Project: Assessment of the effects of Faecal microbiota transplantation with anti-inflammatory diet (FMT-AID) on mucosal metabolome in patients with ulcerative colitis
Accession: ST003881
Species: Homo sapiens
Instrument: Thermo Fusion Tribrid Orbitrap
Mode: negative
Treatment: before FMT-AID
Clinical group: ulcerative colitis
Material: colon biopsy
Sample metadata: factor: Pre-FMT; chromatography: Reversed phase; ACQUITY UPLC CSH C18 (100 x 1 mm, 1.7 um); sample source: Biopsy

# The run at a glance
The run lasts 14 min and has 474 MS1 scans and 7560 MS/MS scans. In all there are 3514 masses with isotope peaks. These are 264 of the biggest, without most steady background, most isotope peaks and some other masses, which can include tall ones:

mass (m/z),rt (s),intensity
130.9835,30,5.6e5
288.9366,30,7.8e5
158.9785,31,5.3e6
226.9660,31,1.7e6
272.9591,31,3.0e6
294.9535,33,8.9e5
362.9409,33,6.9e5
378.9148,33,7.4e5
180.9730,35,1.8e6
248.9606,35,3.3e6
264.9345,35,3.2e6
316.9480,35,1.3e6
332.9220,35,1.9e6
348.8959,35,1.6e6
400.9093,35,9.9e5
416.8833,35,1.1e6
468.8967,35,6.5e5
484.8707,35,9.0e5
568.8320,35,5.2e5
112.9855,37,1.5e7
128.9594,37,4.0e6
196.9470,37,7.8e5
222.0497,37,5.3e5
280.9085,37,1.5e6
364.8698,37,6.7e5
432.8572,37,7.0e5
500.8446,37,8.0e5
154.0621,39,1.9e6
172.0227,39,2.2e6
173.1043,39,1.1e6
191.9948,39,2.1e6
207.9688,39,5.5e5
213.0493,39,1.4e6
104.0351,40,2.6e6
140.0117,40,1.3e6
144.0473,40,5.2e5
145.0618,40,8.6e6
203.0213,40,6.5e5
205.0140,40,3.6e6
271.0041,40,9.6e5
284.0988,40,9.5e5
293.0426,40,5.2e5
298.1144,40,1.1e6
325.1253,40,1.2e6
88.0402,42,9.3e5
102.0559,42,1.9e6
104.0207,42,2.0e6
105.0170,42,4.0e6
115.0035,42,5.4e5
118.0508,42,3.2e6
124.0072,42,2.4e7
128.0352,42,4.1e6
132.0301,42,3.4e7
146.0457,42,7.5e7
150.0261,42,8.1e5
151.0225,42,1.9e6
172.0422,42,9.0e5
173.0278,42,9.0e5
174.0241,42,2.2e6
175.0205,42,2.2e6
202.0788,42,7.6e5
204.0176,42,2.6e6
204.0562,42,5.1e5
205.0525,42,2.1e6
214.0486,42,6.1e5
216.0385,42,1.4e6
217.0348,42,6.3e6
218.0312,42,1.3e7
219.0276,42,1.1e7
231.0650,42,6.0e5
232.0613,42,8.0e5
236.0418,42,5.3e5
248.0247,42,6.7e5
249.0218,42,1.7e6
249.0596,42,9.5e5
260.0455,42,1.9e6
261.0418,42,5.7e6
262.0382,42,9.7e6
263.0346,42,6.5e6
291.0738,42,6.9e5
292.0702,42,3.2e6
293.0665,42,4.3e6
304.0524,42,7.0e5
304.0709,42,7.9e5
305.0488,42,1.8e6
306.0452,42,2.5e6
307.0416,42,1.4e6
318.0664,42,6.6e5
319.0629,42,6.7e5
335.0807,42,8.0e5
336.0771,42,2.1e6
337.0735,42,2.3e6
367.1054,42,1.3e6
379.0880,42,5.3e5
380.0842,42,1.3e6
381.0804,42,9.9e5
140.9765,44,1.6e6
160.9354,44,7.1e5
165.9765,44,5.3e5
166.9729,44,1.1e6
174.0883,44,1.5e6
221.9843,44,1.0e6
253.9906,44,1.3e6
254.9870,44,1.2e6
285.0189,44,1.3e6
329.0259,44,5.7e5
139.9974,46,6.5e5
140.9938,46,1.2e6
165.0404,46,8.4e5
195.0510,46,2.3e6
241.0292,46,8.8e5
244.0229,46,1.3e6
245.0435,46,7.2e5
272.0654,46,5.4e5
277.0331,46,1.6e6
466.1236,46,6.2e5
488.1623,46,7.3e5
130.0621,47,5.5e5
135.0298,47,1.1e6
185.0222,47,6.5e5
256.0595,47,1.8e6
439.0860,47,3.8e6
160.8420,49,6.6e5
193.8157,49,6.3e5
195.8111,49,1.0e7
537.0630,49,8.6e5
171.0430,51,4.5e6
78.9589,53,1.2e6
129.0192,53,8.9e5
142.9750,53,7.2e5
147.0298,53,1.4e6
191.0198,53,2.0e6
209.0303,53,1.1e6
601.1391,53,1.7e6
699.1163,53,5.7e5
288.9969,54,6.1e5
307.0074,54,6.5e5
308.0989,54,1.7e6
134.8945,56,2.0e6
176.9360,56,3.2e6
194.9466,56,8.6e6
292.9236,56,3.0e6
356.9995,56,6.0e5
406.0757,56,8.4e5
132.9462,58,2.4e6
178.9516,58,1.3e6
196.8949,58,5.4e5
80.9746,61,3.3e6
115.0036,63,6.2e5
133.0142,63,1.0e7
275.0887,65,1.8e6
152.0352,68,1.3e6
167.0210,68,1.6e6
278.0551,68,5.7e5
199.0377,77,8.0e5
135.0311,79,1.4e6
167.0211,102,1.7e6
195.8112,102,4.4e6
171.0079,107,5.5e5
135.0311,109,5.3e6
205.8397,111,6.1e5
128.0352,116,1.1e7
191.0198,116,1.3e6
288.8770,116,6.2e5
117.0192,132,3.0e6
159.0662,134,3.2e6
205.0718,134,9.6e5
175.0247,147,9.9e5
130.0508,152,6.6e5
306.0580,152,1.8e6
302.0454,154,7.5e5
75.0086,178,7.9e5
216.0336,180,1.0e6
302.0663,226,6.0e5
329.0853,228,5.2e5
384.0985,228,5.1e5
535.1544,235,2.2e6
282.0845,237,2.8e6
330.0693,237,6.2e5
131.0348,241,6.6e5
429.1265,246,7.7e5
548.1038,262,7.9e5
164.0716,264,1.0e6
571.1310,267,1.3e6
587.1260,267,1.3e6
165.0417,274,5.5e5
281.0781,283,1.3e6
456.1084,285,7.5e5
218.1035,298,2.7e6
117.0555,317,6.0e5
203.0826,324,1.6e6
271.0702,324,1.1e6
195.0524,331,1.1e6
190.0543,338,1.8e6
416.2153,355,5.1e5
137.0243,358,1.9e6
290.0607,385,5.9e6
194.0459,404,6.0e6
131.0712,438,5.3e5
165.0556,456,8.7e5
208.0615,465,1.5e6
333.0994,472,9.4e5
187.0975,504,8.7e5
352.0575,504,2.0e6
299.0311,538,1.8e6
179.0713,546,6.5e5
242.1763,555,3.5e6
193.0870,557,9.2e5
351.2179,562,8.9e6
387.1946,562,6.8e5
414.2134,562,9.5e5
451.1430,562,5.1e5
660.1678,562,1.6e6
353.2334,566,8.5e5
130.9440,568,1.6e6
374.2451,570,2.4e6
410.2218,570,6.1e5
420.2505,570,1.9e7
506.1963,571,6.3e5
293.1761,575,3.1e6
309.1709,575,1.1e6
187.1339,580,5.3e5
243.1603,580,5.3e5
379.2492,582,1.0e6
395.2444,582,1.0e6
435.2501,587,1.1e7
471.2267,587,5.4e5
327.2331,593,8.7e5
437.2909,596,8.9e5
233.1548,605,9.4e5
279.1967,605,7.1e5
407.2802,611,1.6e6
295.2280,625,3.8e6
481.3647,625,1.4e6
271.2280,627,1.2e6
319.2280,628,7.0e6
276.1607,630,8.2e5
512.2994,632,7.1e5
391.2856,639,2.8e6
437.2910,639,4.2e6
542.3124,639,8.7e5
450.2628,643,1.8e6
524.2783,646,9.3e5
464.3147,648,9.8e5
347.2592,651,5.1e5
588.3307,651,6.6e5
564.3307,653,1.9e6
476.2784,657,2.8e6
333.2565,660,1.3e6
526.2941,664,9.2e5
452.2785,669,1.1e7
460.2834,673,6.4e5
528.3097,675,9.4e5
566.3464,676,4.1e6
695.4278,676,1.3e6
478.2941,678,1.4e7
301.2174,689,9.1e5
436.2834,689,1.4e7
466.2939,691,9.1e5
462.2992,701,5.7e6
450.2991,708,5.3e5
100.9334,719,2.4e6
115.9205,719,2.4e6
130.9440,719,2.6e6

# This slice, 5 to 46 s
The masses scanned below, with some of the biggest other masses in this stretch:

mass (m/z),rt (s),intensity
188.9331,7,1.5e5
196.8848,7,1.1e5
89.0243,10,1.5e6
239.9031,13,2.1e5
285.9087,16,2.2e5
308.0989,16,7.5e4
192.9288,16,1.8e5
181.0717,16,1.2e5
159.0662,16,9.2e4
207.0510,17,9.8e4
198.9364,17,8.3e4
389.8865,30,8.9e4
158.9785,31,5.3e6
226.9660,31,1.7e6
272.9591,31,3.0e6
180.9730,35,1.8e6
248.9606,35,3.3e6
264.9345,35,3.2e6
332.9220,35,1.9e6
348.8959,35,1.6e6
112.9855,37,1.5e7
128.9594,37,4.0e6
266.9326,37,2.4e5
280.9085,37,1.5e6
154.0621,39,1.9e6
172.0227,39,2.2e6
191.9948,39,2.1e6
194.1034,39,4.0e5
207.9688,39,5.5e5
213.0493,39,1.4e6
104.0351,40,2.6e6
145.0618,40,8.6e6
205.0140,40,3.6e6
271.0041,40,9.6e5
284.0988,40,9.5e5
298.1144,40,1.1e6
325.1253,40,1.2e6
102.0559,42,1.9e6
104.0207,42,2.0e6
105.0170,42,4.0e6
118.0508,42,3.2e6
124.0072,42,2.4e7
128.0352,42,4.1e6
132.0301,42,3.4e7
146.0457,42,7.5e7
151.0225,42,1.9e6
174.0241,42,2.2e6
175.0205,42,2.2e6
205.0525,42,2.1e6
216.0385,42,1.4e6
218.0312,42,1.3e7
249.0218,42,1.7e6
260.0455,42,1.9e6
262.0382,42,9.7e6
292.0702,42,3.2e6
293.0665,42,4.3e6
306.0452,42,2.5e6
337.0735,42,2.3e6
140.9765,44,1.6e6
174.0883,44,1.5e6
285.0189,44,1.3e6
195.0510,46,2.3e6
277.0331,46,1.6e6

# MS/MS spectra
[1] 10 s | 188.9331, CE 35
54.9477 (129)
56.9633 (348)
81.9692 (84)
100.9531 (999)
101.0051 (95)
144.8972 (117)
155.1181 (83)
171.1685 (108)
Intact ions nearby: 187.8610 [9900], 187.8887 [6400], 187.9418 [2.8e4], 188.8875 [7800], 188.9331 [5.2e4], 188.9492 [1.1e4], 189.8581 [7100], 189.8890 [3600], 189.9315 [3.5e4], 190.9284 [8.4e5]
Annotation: Reads as inorganic or metal-containing ion. Estimated probability 0.80.

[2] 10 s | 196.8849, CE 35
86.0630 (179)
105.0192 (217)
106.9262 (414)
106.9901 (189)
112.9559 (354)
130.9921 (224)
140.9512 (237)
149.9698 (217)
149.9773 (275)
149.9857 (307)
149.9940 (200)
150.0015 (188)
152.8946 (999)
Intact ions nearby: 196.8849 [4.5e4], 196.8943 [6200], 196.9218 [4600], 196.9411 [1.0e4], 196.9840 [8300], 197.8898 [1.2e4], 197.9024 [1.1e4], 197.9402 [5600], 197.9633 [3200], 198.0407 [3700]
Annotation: Reads as inorganic or metal-containing ion. Estimated probability 0.80.

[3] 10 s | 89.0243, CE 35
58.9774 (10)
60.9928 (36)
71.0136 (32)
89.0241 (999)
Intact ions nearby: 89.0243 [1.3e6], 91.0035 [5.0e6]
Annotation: Best ion formula, uncertain: C3H5O3-. Estimated probability 0.68.
Possible structures for C3H6O3 [M-H]- (probability):
- Lactic acid, CC(O)C(=O)O, p=0.36
- 3-methyloxirane-2,2-diol, CC1OC1(O)O, p=0.07
- Dihydroxyacetone, O=C(CO)CO, p=0.04
- something else, p=0.53
Peak formulas, by exact mass:
- 60.9928 CHO3- (C2H4 lost)
- 71.0136 C3H3O2- (H2O lost)
- 89.0241 C3H5O3- (precursor)

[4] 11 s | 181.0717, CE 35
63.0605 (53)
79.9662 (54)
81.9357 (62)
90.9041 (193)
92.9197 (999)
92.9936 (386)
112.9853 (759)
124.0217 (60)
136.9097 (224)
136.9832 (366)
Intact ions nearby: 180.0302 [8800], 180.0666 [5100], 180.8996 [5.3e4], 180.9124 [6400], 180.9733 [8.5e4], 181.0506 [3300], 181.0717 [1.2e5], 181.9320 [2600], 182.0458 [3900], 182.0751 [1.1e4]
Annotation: Best ion formula, uncertain: C6H13O6-. A better scan would help confirm this. Much of the strong signal is not assigned to this ion. The spectrum may be mixed.

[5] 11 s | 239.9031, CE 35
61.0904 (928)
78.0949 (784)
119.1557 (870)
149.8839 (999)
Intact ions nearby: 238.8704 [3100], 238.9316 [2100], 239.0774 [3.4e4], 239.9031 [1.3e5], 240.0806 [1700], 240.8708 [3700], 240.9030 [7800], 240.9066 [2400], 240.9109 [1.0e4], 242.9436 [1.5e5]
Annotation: Reads as inorganic or metal-containing ion. A better scan would help confirm this. Estimated probability 0.78.

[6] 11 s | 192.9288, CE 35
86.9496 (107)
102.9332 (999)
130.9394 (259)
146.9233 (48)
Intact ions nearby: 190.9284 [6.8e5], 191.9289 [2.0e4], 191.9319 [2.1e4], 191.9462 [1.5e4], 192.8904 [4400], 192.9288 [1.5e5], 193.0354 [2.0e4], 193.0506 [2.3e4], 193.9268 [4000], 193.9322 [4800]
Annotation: Reads as inorganic or metal-containing ion. Estimated probability 0.80.

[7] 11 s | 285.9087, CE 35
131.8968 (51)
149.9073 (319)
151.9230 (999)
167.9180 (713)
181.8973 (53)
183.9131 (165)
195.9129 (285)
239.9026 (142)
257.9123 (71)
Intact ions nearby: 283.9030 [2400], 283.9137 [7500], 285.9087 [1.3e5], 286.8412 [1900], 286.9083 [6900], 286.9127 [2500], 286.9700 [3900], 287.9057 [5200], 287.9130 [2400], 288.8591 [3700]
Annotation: Reads as inorganic or metal-containing ion. Estimated probability 0.80.

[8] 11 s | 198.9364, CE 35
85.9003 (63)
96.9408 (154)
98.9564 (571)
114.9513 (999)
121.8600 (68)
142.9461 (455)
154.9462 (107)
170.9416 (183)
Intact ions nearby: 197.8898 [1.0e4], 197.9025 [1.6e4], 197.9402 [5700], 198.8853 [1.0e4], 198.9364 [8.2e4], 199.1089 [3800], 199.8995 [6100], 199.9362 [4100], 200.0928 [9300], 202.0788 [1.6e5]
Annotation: Reads as inorganic or metal-containing ion. Estimated probability 0.80.

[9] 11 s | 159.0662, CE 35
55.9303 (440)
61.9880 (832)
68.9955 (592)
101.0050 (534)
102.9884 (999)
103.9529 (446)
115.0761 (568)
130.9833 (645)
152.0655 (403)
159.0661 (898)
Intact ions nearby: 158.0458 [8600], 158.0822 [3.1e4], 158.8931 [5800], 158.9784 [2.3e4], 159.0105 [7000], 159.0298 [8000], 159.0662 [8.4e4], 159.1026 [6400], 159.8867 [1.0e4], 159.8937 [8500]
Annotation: Best ion formula, uncertain: C7H11O4-. Much of the strong signal is not assigned to this ion.

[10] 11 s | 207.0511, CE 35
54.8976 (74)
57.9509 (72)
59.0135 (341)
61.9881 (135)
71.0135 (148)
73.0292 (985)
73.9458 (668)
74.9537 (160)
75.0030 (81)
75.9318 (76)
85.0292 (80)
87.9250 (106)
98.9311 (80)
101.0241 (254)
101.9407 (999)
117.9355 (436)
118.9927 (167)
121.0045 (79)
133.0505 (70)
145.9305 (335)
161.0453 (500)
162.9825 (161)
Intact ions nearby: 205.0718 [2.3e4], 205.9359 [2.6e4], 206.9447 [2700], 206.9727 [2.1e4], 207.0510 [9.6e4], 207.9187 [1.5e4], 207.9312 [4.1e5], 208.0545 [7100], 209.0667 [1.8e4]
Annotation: Composition C7H11O7-; not identified further. Much of the strong signal is not assigned to this ion.

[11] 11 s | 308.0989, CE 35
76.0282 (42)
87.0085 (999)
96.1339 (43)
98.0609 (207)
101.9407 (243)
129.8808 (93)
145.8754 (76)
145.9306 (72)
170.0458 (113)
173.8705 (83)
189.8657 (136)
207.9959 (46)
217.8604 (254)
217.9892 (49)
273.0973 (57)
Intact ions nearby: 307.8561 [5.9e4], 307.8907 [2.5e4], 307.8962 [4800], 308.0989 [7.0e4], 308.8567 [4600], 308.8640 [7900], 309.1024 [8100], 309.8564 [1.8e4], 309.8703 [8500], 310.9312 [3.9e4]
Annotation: [M-H]- of C11H19NO9, probably N-acetylneuraminate, CC(=O)NC1C(O)CC(O)(C(=O)O)OC1C(O)C(O)CO. Estimated probability 0.75. Likely class: Organooxygen compounds. A better scan would help confirm this. The spectrum may be mixed.
Possible structures for C11H19NO9 [M-H]- (probability):
- N-acetylneuraminate, CC(=O)NC1C(O)CC(O)(C(=O)O)OC1C(O)C(O)CO, p=0.75
- Aceneuramic acid, CC(=O)NC(C(O)CC(=O)C(=O)O)C(O)C(O)C(O)CO, p=0.07
- something else, p=0.18
Peak formulas, by exact mass:
- 87.0085 C3H3O3-
- 98.0609 C5H8NO-
- 170.0458 C7H8NO4-

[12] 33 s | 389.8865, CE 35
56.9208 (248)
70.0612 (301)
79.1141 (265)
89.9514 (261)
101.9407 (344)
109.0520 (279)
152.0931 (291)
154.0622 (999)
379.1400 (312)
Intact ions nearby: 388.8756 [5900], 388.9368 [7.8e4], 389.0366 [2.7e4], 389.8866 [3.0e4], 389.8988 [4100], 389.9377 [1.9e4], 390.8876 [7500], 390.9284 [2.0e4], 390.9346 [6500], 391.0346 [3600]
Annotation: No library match. No confident formula.

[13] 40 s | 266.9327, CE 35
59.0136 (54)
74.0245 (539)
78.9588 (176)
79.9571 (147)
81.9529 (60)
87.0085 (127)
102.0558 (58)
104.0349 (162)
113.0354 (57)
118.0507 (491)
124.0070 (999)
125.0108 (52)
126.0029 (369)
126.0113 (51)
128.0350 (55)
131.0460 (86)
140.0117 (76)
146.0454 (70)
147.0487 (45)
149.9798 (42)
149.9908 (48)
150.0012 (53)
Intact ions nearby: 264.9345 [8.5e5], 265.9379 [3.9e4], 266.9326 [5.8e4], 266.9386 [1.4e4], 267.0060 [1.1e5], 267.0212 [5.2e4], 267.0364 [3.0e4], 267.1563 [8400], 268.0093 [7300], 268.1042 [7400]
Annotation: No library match. No confident formula. The spectrum may be mixed.

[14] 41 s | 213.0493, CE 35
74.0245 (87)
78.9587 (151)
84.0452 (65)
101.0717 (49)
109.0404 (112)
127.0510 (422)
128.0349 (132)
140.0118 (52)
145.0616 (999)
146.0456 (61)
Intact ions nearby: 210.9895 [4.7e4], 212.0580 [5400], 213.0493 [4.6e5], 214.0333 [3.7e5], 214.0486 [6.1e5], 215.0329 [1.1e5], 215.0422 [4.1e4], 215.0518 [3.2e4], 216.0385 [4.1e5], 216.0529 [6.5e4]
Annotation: [M-H+HCOONa]- of C5H10N2O3, probably Glutamine, NC(=O)CCC(N)C(=O)O. Another ion of the same compound would help confirm this. Estimated probability 0.73.
Peak formulas, by exact mass:
- 74.0245 C2H4NO2- glycinate
- 84.0452 C4H6NO-
- 101.0717 C4H9N2O- (piece *C(N)CCC(N)=O)
- 109.0404 C5H5N2O-
- 127.0510 C5H7N2O2- (piece *C(=O)C(N)CCC(N)=O)
- 128.0349 C5H6NO3- (CH4NNaO2 lost)
- 145.0616 C5H9N2O3- (CHNaO2 lost)
- 146.0456 C5H8NO4- (CH2NNaO lost)

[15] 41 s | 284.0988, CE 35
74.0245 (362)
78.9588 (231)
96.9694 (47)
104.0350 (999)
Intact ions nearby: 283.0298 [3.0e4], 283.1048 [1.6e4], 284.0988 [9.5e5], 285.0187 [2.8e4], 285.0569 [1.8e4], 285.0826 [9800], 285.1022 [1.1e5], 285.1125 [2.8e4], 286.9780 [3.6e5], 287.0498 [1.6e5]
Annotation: Best ion formula, uncertain: C9H18NO9-. Estimated probability 0.60.
Possible structures for C9H19NO9 [M-H]- (probability):
- NC(CO)C(=O)OC(O)C(O)C(O)C(O)C(O)CO (in silico), p=0.15
- something else, p=0.85
Peak formulas, by exact mass:
- 74.0245 C2H4NO2-
- 104.0350 C3H6NO3-

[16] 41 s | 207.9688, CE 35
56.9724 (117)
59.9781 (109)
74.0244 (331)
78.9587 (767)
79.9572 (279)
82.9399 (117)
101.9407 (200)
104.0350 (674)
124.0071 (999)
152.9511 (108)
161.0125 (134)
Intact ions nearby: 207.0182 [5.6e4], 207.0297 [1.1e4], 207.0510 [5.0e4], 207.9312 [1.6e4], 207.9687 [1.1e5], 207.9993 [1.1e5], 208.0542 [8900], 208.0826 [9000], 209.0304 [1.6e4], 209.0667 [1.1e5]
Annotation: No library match. No confident formula. The spectrum may be mixed.

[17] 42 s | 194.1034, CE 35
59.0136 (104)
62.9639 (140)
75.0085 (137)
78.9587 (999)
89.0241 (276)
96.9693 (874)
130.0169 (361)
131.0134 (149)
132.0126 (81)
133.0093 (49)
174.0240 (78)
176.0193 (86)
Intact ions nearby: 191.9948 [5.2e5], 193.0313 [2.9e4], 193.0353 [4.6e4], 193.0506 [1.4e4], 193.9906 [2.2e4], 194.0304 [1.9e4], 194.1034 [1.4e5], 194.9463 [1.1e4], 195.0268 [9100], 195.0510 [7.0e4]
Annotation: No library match. No confident formula.

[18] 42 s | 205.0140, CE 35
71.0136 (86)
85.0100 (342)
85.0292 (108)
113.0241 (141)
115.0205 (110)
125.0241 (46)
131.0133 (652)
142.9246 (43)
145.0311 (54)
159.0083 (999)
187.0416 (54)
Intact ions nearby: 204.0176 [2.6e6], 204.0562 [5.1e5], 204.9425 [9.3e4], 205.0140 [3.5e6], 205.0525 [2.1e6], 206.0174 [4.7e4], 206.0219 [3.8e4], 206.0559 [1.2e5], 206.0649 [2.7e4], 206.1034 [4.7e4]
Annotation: Reads as inorganic or metal-containing ion. A better scan would help confirm this. Estimated probability 0.78.

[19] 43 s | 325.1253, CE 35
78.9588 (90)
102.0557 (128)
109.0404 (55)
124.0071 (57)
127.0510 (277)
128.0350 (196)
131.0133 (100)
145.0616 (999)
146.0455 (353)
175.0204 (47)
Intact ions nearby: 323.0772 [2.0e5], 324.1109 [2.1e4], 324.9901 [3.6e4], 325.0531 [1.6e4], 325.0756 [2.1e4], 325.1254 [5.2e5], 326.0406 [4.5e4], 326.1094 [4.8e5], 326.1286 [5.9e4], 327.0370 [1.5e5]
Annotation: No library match. No confident formula. Mass differences fit C6H12O6 to 145.0616.

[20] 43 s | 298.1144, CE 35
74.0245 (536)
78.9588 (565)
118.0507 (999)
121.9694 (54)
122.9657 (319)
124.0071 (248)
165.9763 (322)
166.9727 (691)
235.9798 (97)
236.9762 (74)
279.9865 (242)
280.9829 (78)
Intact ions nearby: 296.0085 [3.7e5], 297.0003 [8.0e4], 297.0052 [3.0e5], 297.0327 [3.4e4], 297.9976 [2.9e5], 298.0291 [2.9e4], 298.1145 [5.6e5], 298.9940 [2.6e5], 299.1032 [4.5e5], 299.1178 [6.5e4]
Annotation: Composition C10H20NO9-; not identified further. A better scan would help confirm this. Much of the strong signal is not assigned to this ion.

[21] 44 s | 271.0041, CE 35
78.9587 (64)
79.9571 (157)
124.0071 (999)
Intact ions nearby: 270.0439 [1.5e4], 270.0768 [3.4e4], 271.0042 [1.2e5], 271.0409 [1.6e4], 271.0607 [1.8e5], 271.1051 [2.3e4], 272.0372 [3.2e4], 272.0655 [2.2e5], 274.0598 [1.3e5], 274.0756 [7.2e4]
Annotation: Best ion formula, uncertain: C4H12N2NaO6S2-. Another ion of the same compound would help confirm this. Estimated probability 0.74. The spectrum may be mixed.
Peak formulas, by exact mass:
- 124.0071 C2H6NO3S-

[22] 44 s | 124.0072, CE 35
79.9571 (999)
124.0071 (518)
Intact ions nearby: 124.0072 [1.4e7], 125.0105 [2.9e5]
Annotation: Best structure, with high confidence: Taurine, NCCS(=O)(=O)O (C2H7NO3S, [M-H]-). Estimated probability 0.97. Likely class: Organic sulfonic acids and derivatives.
Possible structures for C2H7NO3S [M-H]- (probability):
- Taurine, NCCS(=O)(=O)O, p=0.97
- something else, p=0.03

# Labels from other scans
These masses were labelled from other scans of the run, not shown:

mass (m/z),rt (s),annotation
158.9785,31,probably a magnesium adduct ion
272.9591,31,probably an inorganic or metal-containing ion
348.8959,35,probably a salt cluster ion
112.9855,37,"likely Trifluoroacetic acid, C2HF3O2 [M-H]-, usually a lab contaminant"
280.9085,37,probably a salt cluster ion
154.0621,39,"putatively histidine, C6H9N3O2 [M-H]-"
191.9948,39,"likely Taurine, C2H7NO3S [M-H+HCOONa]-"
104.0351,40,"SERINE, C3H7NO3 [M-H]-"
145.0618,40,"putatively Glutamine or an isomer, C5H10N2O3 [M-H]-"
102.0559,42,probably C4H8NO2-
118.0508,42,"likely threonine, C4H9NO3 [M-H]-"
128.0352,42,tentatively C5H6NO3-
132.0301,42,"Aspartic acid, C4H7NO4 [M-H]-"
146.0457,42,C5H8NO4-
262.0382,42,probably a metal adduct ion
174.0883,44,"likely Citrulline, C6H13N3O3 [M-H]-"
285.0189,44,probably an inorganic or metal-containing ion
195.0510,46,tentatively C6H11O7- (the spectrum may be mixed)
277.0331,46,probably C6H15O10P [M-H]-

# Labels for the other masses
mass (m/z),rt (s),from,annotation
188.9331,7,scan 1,probably an inorganic or metal-containing ion
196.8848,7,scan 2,probably an inorganic or metal-containing ion
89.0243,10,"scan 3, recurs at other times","tentatively C3H5O3- (perhaps background, or a peak's tail)"
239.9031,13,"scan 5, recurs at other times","probably an inorganic or metal-containing ion (perhaps background, or a peak's tail)"
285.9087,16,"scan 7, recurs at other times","probably an inorganic or metal-containing ion (perhaps background, or a peak's tail)"
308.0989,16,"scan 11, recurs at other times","likely N-acetylneuraminate, C11H19NO9 [M-H]- (the spectrum may be mixed) (perhaps background, or a peak's tail)"
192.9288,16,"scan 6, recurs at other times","probably an inorganic or metal-containing ion (perhaps background, or a peak's tail)"
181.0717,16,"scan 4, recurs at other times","tentatively C6H13O6- (the spectrum may be mixed) (perhaps background, or a peak's tail)"
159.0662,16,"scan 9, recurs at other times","tentatively C7H11O4- (the spectrum may be mixed) (perhaps background, or a peak's tail)"
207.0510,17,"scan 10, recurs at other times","probably C7H11O7- (the spectrum may be mixed) (perhaps background, or a peak's tail)"
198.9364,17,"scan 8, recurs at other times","probably an inorganic or metal-containing ion (perhaps background, or a peak's tail)"
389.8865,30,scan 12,not assigned
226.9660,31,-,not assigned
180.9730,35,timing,"probably [M-H+HCOONa]- of the molecule that gives 112.9855 (likely Trifluoroacetic acid), usually a lab contaminant"
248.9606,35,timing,"probably [2M+Na-2H]- of the molecule that gives 112.9855 (likely Trifluoroacetic acid), usually a lab contaminant"
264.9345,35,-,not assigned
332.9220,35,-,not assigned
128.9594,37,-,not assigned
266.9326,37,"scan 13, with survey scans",probably an isotope peak of 264.9345
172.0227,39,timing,probably [M-H+HCOONa]- of the molecule that gives 104.0351 (SERINE)
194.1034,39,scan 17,not assigned
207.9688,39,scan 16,not assigned
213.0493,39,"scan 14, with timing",probably [M-H+HCOONa]- of the molecule that gives 145.0618 (putatively Glutamine or an isomer)
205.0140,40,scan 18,probably an inorganic or metal-containing ion
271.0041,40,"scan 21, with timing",probably [2M+Na-2H]- of the molecule that gives 124.0072 (Taurine)
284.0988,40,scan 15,tentatively C9H18NO9-
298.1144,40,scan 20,probably C10H20NO9- (the spectrum may be mixed)
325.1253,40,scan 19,not assigned
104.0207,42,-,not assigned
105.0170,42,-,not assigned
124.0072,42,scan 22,"Taurine, C2H7NO3S [M-H]-"
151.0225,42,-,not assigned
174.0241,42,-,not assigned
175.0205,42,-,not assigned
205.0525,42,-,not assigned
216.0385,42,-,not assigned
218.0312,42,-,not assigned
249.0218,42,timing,probably [2M-H]- of the molecule that gives 124.0072 (Taurine)
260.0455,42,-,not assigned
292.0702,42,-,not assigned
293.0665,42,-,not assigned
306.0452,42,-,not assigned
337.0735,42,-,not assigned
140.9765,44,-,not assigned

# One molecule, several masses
- At 37 s, 3 masses probably come from one molecule, likely Trifluoroacetic acid (C2HF3O2), usually a lab contaminant: 112.9855 [M-H]-, 180.9730 [M-H+HCOONa]- and 248.9606 [2M+Na-2H]-.
- At 40 s, 2 masses probably come from one molecule, putatively Glutamine or an isomer (C5H10N2O3): 145.0618 [M-H]- and 213.0493 [M-H+HCOONa]-.
- At 40 s, 2 masses probably come from one molecule, SERINE (C3H7NO3): 104.0351 [M-H]- and 172.0227 [M-H+HCOONa]-.
- At 42 s, 3 masses probably come from one molecule, Taurine (C2H7NO3S): 124.0072 [M-H]-, 249.0218 [2M-H]- and 271.0041 [2M+Na-2H]-.